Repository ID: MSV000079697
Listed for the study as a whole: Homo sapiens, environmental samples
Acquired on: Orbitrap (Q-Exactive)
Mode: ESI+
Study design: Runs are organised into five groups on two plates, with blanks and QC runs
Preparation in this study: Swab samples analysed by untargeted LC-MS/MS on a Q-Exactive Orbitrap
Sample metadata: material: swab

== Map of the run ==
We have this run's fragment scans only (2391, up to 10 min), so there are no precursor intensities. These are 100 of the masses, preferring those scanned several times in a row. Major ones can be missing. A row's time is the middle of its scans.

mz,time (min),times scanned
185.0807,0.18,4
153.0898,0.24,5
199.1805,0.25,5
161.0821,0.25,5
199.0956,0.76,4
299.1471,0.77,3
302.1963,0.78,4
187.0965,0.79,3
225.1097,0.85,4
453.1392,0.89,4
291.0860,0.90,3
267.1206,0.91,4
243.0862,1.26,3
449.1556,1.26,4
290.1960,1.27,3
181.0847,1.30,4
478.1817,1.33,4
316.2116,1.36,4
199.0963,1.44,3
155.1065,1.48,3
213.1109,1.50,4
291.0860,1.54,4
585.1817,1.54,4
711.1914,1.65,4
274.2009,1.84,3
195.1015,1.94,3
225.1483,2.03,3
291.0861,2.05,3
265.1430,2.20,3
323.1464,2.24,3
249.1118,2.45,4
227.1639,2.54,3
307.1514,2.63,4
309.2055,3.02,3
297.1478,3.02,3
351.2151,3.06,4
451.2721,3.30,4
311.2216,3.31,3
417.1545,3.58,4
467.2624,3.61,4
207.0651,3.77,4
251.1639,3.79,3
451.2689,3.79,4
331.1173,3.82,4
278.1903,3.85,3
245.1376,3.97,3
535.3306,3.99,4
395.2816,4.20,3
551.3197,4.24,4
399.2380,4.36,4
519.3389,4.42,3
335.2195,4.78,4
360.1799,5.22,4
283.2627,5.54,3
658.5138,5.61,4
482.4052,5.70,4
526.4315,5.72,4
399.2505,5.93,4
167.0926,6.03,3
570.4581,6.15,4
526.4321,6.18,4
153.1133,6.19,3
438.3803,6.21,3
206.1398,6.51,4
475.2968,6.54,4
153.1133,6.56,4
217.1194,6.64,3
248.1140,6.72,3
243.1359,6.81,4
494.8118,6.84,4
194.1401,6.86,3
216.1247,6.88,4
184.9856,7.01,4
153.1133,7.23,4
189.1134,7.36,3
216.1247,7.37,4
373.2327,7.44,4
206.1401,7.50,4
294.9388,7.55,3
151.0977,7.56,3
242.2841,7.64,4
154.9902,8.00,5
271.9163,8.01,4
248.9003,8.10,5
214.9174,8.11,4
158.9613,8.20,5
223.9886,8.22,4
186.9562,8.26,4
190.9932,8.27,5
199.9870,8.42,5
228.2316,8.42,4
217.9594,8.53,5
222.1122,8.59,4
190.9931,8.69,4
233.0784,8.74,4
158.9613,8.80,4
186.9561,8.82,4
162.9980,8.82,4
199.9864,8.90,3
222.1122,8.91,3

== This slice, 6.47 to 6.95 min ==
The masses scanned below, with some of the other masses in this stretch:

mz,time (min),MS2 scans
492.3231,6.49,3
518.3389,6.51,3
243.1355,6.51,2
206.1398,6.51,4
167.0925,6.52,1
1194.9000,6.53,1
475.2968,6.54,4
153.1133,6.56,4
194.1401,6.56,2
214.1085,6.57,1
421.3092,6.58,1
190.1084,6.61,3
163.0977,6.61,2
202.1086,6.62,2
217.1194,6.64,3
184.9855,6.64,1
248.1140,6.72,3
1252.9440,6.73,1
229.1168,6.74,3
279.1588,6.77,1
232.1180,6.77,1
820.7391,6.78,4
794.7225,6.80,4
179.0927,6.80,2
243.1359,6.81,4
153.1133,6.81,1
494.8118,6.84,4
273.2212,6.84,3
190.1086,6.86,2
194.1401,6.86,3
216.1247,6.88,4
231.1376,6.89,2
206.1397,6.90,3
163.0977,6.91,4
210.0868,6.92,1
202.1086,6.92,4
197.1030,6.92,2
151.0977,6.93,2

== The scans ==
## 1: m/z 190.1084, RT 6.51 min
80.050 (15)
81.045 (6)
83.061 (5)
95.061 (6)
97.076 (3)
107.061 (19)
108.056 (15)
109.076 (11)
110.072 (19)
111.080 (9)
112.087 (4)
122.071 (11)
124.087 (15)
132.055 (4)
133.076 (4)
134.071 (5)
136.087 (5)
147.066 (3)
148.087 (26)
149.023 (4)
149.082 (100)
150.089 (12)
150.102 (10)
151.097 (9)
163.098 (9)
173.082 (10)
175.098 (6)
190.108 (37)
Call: Ion formula C9H12N5+; adduct and structure open.
Peak formulas, by exact mass:
  190.108 = precursor
  173.082 = C9H9N4+ loss of NH3
  163.098 = C8H11N4+ loss of HCN
  151.097 = C7H11N4+ loss of C2HN
  150.102 = C8H12N3+ loss of CN2
  149.082 = C7H9N4+ loss of C2H3N
  148.087 = C8H10N3+ loss of CH2N2
  136.087 = C7H10N3+ loss of C2H2N2
  134.071 = C7H8N3+ loss of C2H4N2
  124.087 = C6H10N3+ loss of C3H2N2
  122.071 = C6H8N3+ loss of C3H4N2
  110.072 = C5H8N3+ loss of C4H4N2
  109.076 = C6H9N2+ loss of C3H3N3
  108.056 = C5H6N3+ loss of C4H6N2
  107.061 = C6H7N2+ loss of C3H5N3
  95.061 = C5H7N2+ loss of C4H5N3
  83.061 = C4H7N2+
  81.045 = C4H5N2+
  80.050 = C5H6N+

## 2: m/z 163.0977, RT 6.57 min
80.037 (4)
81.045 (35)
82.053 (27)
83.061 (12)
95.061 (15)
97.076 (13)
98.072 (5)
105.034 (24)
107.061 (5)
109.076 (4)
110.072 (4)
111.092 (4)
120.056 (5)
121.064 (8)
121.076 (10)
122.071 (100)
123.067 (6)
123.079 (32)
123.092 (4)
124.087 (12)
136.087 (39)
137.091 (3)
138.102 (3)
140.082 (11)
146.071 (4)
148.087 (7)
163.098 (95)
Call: Ion formula C8H11N4+; adduct and structure open.
Peak formulas, by exact mass:
  163.098 = precursor
  146.071 = C8H8N3+ loss of NH3
  136.087 = C7H10N3+ loss of HCN
  124.087 = C6H10N3+ loss of C2HN
  122.071 = C6H8N3+ loss of C2H3N
  121.076 = C7H9N2+ loss of CH2N2
  120.056 = C6H6N3+ loss of C2H5N
  110.072 = C5H8N3+ loss of C3H3N
  109.076 = C6H9N2+ loss of C2H2N2
  107.061 = C6H7N2+ loss of C2H4N2
  98.072 = C4H8N3+ loss of C4H3N
  97.076 = C5H9N2+ loss of C3H2N2
  95.061 = C5H7N2+ loss of C3H4N2
  83.061 = C4H7N2+ loss of C4H4N2
  81.045 = C4H5N2+ loss of C4H6N2

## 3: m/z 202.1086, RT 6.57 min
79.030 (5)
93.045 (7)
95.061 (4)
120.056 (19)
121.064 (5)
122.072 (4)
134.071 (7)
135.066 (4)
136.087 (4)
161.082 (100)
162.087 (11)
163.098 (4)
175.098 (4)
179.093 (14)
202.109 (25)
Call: Ion formula C10H12N5+; adduct and structure open.
Peak formulas, by exact mass:
  202.109 = precursor
  175.098 = C9H11N4+ loss of HCN
  163.098 = C8H11N4+ loss of C2HN
  161.082 = C8H9N4+ loss of C2H3N
  136.087 = C7H10N3+ loss of C3H2N2
  134.071 = C7H8N3+ loss of C3H4N2
  122.072 = C6H8N3+ loss of C4H4N2
  120.056 = C6H6N3+ loss of C4H6N2
  95.061 = C5H7N2+
  93.045 = C5H5N2+
  79.030 = C4H3N2+

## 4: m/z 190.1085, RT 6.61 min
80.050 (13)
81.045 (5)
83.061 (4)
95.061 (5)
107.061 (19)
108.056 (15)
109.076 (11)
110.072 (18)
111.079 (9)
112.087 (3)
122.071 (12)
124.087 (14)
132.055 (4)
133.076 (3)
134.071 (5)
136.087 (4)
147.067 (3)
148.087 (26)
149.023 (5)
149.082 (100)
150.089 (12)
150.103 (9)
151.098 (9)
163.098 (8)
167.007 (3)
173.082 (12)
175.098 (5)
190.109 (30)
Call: Ion formula C9H12N5+; adduct and structure open.
Peak formulas, by exact mass:
  190.109 = precursor
  173.082 = C9H9N4+ loss of NH3
  163.098 = C8H11N4+ loss of HCN
  151.098 = C7H11N4+ loss of C2HN
  150.103 = C8H12N3+ loss of CN2
  149.082 = C7H9N4+ loss of C2H3N
  148.087 = C8H10N3+ loss of CH2N2
  136.087 = C7H10N3+ loss of C2H2N2
  134.071 = C7H8N3+ loss of C2H4N2
  132.055 = C7H6N3+ loss of C2H6N2
  124.087 = C6H10N3+ loss of C3H2N2
  122.071 = C6H8N3+ loss of C3H4N2
  110.072 = C5H8N3+ loss of C4H4N2
  109.076 = C6H9N2+ loss of C3H3N3
  108.056 = C5H6N3+ loss of C4H6N2
  107.061 = C6H7N2+ loss of C3H5N3
  95.061 = C5H7N2+ loss of C4H5N3
  81.045 = C4H5N2+
  80.050 = C5H6N+

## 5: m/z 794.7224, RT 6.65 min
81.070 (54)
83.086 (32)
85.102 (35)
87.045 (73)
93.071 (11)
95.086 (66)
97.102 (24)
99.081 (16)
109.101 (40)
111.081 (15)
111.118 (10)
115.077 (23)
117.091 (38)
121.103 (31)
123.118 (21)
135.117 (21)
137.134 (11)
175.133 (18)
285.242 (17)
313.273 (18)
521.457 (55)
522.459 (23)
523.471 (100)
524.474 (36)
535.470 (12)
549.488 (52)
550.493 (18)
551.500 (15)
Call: Lipid: TG 46:1 (C49H92O6, [M+NH4]+). Only the total of carbons and double bonds is known.
Peak formulas, by exact mass:
  549.488 = C35H65O4+
  523.471 = C33H63O4+
  521.457 = C33H61O4+
  313.273 = C19H37O3+
  285.242 = C17H33O3+
  175.133 = C9H19O3+
  135.117 = C10H15+
  117.091 = C6H13O2+
  111.081 = C7H11O+
  109.101 = C8H13+
  99.081 = C6H11O+
  97.102 = C7H13+
  95.086 = C7H11+
  87.045 = C4H7O2+
  85.102 = C6H13+
  83.086 = C6H11+
  81.070 = C6H9+

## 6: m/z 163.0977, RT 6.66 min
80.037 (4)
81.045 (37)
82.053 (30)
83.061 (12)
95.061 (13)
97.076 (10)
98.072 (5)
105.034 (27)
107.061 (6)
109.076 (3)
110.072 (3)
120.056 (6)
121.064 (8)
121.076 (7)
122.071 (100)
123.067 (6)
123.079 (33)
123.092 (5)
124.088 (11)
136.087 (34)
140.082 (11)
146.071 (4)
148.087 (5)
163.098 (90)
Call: Ion formula C8H11N4+; adduct and structure open.
Peak formulas, by exact mass:
  163.098 = precursor
  146.071 = C8H8N3+ loss of NH3
  136.087 = C7H10N3+ loss of HCN
  124.088 = C6H10N3+ loss of C2HN
  122.071 = C6H8N3+ loss of C2H3N
  121.076 = C7H9N2+ loss of CH2N2
  120.056 = C6H6N3+ loss of C2H5N
  107.061 = C6H7N2+ loss of C2H4N2
  98.072 = C4H8N3+ loss of C4H3N
  97.076 = C5H9N2+ loss of C3H2N2
  95.061 = C5H7N2+ loss of C3H4N2
  83.061 = C4H7N2+ loss of C4H4N2
  81.045 = C4H5N2+ loss of C4H6N2

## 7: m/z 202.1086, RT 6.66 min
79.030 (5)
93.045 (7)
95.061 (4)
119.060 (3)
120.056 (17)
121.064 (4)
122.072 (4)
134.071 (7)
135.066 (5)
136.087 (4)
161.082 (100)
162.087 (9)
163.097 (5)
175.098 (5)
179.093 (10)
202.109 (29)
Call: Ion formula C10H12N5+; adduct and structure open.
Peak formulas, by exact mass:
  202.109 = precursor
  175.098 = C9H11N4+ loss of HCN
  163.097 = C8H11N4+ loss of C2HN
  161.082 = C8H9N4+ loss of C2H3N
  134.071 = C7H8N3+ loss of C3H4N2
  122.072 = C6H8N3+ loss of C4H4N2
  120.056 = C6H6N3+ loss of C4H6N2
  93.045 = C5H5N2+
  79.030 = C4H3N2+

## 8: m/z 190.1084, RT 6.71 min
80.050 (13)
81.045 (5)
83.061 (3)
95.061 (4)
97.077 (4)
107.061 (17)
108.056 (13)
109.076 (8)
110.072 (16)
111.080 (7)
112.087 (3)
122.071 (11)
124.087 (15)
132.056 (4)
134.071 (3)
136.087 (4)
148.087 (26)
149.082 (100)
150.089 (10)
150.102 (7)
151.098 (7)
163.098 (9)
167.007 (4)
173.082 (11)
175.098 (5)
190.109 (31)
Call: Ion formula C9H12N5+; adduct and structure open.
Peak formulas, by exact mass:
  190.109 = precursor
  173.082 = C9H9N4+ loss of NH3
  163.098 = C8H11N4+ loss of HCN
  151.098 = C7H11N4+ loss of C2HN
  150.102 = C8H12N3+ loss of CN2
  149.082 = C7H9N4+ loss of C2H3N
  148.087 = C8H10N3+ loss of CH2N2
  124.087 = C6H10N3+ loss of C3H2N2
  122.071 = C6H8N3+ loss of C3H4N2
  110.072 = C5H8N3+ loss of C4H4N2
  109.076 = C6H9N2+ loss of C3H3N3
  108.056 = C5H6N3+ loss of C4H6N2
  107.061 = C6H7N2+ loss of C3H5N3
  95.061 = C5H7N2+ loss of C4H5N3
  81.045 = C4H5N2+
  80.050 = C5H6N+

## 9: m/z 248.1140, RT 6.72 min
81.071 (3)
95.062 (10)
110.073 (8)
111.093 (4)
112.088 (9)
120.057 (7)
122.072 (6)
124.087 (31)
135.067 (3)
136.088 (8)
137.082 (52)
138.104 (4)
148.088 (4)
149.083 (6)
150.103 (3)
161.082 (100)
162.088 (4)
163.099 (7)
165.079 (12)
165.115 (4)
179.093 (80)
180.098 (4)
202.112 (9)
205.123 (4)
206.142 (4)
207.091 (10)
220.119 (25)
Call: Tentative composition C11H14N5O2+.
Peak formulas, by exact mass:
  220.119 = C10H14N5O+ loss of CO
  179.093 = C8H11N4O+ loss of C3H3NO
  165.079 = C9H11NO2+•
  161.082 = C8H9N4+ loss of C3H5NO2
  149.083 = C7H9N4+ loss of C4H5NO2
  137.082 = C6H9N4+
  124.087 = C6H10N3+

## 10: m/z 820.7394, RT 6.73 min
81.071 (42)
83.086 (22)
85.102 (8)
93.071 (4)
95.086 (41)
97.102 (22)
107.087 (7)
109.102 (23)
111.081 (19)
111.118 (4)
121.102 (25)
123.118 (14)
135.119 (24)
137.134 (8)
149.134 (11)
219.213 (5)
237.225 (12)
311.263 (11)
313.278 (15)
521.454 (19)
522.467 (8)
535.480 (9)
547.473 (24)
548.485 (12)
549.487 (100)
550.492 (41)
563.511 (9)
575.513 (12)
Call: Lipid: TG 48:2 (C51H94O6, [M+NH4]+). Only the total of carbons and double bonds is known.
Peak formulas, by exact mass:
  549.487 = C35H65O4+
  547.473 = C35H63O4+
  111.081 = C7H11O+
  109.102 = C8H13+
  97.102 = C7H13+
  95.086 = C7H11+
  83.086 = C6H11+
  81.071 = C6H9+

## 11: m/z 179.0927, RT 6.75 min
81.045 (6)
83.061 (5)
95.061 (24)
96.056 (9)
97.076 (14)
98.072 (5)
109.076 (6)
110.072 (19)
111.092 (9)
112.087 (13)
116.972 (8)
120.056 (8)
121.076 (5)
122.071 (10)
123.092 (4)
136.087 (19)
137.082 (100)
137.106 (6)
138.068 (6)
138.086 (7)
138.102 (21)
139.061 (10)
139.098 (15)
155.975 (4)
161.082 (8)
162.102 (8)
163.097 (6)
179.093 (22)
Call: Ion formula C8H11N4O+; adduct and structure open.
Peak formulas, by exact mass:
  179.093 = precursor
  161.082 = C8H9N4+ loss of H2O
  139.061 = C5H7N4O+ loss of C3H4
  137.082 = C6H9N4+ loss of C2H2O
  136.087 = C7H10N3+ loss of HNCO
  122.071 = C6H8N3+ loss of C2H3NO
  121.076 = C7H9N2+ loss of CH2N2O
  120.056 = C6H6N3+ loss of C2H5NO
  112.087 = C5H10N3+ loss of C3HNO
  111.092 = C6H11N2+ loss of C2N2O
  110.072 = C5H8N3+ loss of C3H3NO
  109.076 = C6H9N2+ loss of C2H2N2O
  98.072 = C4H8N3+ loss of C4H3NO
  97.076 = C5H9N2+ loss of C3H2N2O
  96.056 = C4H6N3+ loss of C4H5NO
  95.061 = C5H7N2+ loss of C3H4N2O
  83.061 = C4H7N2+ loss of C4H4N2O
  81.045 = C4H5N2+ loss of C4H6N2O

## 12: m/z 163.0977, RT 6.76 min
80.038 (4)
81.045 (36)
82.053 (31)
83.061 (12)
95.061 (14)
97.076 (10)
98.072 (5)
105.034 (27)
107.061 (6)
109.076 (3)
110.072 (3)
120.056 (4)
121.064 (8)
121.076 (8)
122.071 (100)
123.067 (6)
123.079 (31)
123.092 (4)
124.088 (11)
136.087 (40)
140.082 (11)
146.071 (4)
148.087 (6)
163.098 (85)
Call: Ion formula C8H11N4+; adduct and structure open.
Peak formulas, by exact mass:
  163.098 = precursor
  146.071 = C8H8N3+ loss of NH3
  136.087 = C7H10N3+ loss of HCN
  124.088 = C6H10N3+ loss of C2HN
  122.071 = C6H8N3+ loss of C2H3N
  121.076 = C7H9N2+ loss of CH2N2
  120.056 = C6H6N3+ loss of C2H5N
  107.061 = C6H7N2+ loss of C2H4N2
  98.072 = C4H8N3+ loss of C4H3N
  97.076 = C5H9N2+ loss of C3H2N2
  95.061 = C5H7N2+ loss of C3H4N2
  83.061 = C4H7N2+ loss of C4H4N2
  81.045 = C4H5N2+ loss of C4H6N2

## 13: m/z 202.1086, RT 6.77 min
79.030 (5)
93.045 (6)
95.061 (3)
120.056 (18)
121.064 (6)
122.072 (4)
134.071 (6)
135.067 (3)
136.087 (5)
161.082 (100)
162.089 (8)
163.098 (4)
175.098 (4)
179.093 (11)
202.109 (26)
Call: Ion formula C10H12N5+; adduct and structure open.
Peak formulas, by exact mass:
  202.109 = precursor
  175.098 = C9H11N4+ loss of HCN
  163.098 = C8H11N4+ loss of C2HN
  161.082 = C8H9N4+ loss of C2H3N
  136.087 = C7H10N3+ loss of C3H2N2
  134.071 = C7H8N3+ loss of C3H4N2
  122.072 = C6H8N3+ loss of C4H4N2
  120.056 = C6H6N3+ loss of C4H6N2
  93.045 = C5H5N2+
  79.030 = C4H3N2+

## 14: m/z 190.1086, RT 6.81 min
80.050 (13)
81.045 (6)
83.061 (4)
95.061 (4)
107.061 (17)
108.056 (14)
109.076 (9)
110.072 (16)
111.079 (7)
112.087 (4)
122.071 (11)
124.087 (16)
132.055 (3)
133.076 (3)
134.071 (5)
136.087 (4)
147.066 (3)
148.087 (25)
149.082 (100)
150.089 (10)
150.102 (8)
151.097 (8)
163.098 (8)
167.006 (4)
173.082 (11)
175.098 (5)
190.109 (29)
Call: Ion formula C9H12N5+; adduct and structure open.
Peak formulas, by exact mass:
  190.109 = precursor
  173.082 = C9H9N4+ loss of NH3
  163.098 = C8H11N4+ loss of HCN
  151.097 = C7H11N4+ loss of C2HN
  150.102 = C8H12N3+ loss of CN2
  149.082 = C7H9N4+ loss of C2H3N
  148.087 = C8H10N3+ loss of CH2N2
  136.087 = C7H10N3+ loss of C2H2N2
  134.071 = C7H8N3+ loss of C2H4N2
  124.087 = C6H10N3+ loss of C3H2N2
  122.071 = C6H8N3+ loss of C3H4N2
  110.072 = C5H8N3+ loss of C4H4N2
  109.076 = C6H9N2+ loss of C3H3N3
  108.056 = C5H6N3+ loss of C4H6N2
  107.061 = C6H7N2+ loss of C3H5N3
  83.061 = C4H7N2+
  81.045 = C4H5N2+
  80.050 = C5H6N+

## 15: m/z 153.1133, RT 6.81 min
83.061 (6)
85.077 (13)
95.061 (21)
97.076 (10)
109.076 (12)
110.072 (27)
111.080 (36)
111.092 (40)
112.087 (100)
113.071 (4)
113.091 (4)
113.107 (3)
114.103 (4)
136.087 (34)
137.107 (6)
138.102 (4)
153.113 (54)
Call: Ion formula C7H13N4+; adduct and structure open.
Peak formulas, by exact mass:
  153.113 = precursor
  136.087 = C7H10N3+ loss of NH3
  114.103 = C5H12N3+ loss of C2HN
  112.087 = C5H10N3+ loss of C2H3N
  111.092 = C6H11N2+ loss of CH2N2
  110.072 = C5H8N3+ loss of C2H5N
  109.076 = C6H9N2+ loss of CH4N2
  97.076 = C5H9N2+ loss of C2H4N2
  95.061 = C5H7N2+ loss of C2H6N2
  85.077 = C4H9N2+ loss of C3H4N2
  83.061 = C4H7N2+ loss of C3H6N2

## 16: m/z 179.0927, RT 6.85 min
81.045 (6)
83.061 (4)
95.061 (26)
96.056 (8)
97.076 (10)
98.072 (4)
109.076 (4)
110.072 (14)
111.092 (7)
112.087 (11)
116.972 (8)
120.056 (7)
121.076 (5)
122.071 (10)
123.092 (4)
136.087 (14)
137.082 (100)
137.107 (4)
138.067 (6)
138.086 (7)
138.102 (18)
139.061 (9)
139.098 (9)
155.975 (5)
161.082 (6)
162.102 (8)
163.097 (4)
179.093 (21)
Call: Ion formula C8H11N4O+; adduct and structure open.
Peak formulas, by exact mass:
  179.093 = precursor
  161.082 = C8H9N4+ loss of H2O
  139.061 = C5H7N4O+ loss of C3H4
  138.067 = C6H8N3O+ loss of C2H3N
  137.082 = C6H9N4+ loss of C2H2O
  136.087 = C7H10N3+ loss of HNCO
  122.071 = C6H8N3+ loss of C2H3NO
  121.076 = C7H9N2+ loss of CH2N2O
  120.056 = C6H6N3+ loss of C2H5NO
  112.087 = C5H10N3+ loss of C3HNO
  111.092 = C6H11N2+ loss of C2N2O
  110.072 = C5H8N3+ loss of C3H3NO
  109.076 = C6H9N2+ loss of C2H2N2O
  97.076 = C5H9N2+ loss of C3H2N2O
  96.056 = C4H6N3+ loss of C4H5NO
  95.061 = C5H7N2+ loss of C3H4N2O
  83.061 = C4H7N2+ loss of C4H4N2O
  81.045 = C4H5N2+ loss of C4H6N2O

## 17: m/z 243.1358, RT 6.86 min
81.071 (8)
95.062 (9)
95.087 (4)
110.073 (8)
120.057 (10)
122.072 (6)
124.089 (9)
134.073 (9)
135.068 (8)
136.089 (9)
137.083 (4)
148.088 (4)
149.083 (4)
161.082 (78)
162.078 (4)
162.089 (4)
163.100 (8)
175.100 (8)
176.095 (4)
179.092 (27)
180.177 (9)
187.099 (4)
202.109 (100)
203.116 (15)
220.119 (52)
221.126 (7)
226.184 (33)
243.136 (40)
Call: Ion formula C12H15N6+; adduct and structure open. This ion alone may not settle the call.
Peak formulas, by exact mass:
  243.136 = precursor
  203.116 = C10H13N5+•
  202.109 = C10H12N5+ loss of C2H3N
  162.078 = C7H8N5+ loss of C5H7N
  161.082 = C8H9N4+ loss of C4H6N2
  137.083 = C6H9N4+

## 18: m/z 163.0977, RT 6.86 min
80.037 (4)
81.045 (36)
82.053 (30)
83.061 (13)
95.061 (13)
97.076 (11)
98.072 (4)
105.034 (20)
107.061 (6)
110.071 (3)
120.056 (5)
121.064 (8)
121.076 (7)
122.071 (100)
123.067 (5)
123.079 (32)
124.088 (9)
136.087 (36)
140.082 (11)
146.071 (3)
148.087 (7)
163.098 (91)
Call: Ion formula C8H11N4+; adduct and structure open.
Peak formulas, by exact mass:
  163.098 = precursor
  136.087 = C7H10N3+ loss of HCN
  124.088 = C6H10N3+ loss of C2HN
  122.071 = C6H8N3+ loss of C2H3N
  121.076 = C7H9N2+ loss of CH2N2
  120.056 = C6H6N3+ loss of C2H5N
  107.061 = C6H7N2+ loss of C2H4N2
  98.072 = C4H8N3+ loss of C4H3N
  97.076 = C5H9N2+ loss of C3H2N2
  95.061 = C5H7N2+ loss of C3H4N2
  83.061 = C4H7N2+ loss of C4H4N2
  81.045 = C4H5N2+ loss of C4H6N2

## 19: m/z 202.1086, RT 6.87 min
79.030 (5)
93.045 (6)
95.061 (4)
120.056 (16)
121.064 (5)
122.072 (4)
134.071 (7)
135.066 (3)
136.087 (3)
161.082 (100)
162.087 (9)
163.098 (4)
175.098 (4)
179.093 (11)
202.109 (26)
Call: Ion formula C10H12N5+; adduct and structure open.
Peak formulas, by exact mass:
  202.109 = precursor
  175.098 = C9H11N4+ loss of HCN
  161.082 = C8H9N4+ loss of C2H3N
  134.071 = C7H8N3+ loss of C3H4N2
  122.072 = C6H8N3+ loss of C4H4N2
  120.056 = C6H6N3+ loss of C4H6N2
  93.045 = C5H5N2+
  79.030 = C4H3N2+

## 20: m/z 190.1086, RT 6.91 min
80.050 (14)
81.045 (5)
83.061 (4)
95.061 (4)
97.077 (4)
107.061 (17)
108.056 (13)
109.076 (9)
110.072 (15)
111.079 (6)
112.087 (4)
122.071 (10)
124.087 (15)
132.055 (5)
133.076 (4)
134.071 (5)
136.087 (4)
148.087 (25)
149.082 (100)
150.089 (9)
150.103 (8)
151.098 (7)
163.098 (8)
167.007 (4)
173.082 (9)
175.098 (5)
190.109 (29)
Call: Ion formula C9H12N5+; adduct and structure open.
Peak formulas, by exact mass:
  190.109 = precursor
  173.082 = C9H9N4+ loss of NH3
  163.098 = C8H11N4+ loss of HCN
  151.098 = C7H11N4+ loss of C2HN
  150.103 = C8H12N3+ loss of CN2
  149.082 = C7H9N4+ loss of C2H3N
  148.087 = C8H10N3+ loss of CH2N2
  134.071 = C7H8N3+ loss of C2H4N2
  132.055 = C7H6N3+ loss of C2H6N2
  124.087 = C6H10N3+ loss of C3H2N2
  122.071 = C6H8N3+ loss of C3H4N2
  110.072 = C5H8N3+ loss of C4H4N2
  109.076 = C6H9N2+ loss of C3H3N3
  108.056 = C5H6N3+ loss of C4H6N2
  107.061 = C6H7N2+ loss of C3H5N3
  95.061 = C5H7N2+ loss of C4H5N3
  81.045 = C4H5N2+
  80.050 = C5H6N+

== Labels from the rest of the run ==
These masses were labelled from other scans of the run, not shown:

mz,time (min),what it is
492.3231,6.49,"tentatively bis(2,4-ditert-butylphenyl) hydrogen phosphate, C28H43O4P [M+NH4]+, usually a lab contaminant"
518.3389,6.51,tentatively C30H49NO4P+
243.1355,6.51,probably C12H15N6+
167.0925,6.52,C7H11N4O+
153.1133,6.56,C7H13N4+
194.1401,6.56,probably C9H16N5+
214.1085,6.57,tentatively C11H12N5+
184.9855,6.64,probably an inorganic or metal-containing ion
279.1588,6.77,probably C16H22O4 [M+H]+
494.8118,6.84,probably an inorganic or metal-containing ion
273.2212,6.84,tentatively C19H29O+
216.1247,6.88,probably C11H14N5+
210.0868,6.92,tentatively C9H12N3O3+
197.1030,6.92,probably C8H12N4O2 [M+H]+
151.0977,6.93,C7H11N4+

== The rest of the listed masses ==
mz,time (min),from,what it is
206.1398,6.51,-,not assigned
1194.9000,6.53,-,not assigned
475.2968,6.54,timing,"probably [M+H]+ of the molecule that gives 492.3231 (C28H43O4P), usually a lab contaminant"
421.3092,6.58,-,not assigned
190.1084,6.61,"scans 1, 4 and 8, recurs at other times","C9H12N5+ (perhaps background, or a peak's tail)"
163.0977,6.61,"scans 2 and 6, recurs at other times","C8H11N4+ (perhaps background, or a peak's tail)"
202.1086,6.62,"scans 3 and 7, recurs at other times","C10H12N5+ (perhaps background, or a peak's tail)"
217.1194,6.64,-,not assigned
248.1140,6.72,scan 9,tentatively C11H14N5O2+
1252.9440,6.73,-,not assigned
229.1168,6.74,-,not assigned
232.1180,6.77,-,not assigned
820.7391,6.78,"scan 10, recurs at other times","TG 48:2, C51H94O6 [M+NH4]+ (perhaps background, or a peak's tail)"
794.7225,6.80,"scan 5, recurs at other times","TG 46:1, C49H92O6 [M+NH4]+ (perhaps background, or a peak's tail)"
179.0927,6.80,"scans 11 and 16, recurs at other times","C8H11N4O+ (perhaps background, or a peak's tail)"
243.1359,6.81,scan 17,probably C12H15N6+
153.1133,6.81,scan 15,C7H13N4+
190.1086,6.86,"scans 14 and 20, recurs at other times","C9H12N5+ (perhaps background, or a peak's tail)"
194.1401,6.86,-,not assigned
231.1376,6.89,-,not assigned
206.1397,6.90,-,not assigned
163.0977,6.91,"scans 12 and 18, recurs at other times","C8H11N4+ (perhaps background, or a peak's tail)"
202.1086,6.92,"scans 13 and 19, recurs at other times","C10H12N5+ (perhaps background, or a peak's tail)"

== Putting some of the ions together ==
- At 6.49 min, 2 masses probably come from one molecule, tentatively bis(2,4-ditert-butylphenyl) hydrogen phosphate (C28H43O4P), usually a lab contaminant: 492.3231 [M+NH4]+ and 475.2968 [M+H]+.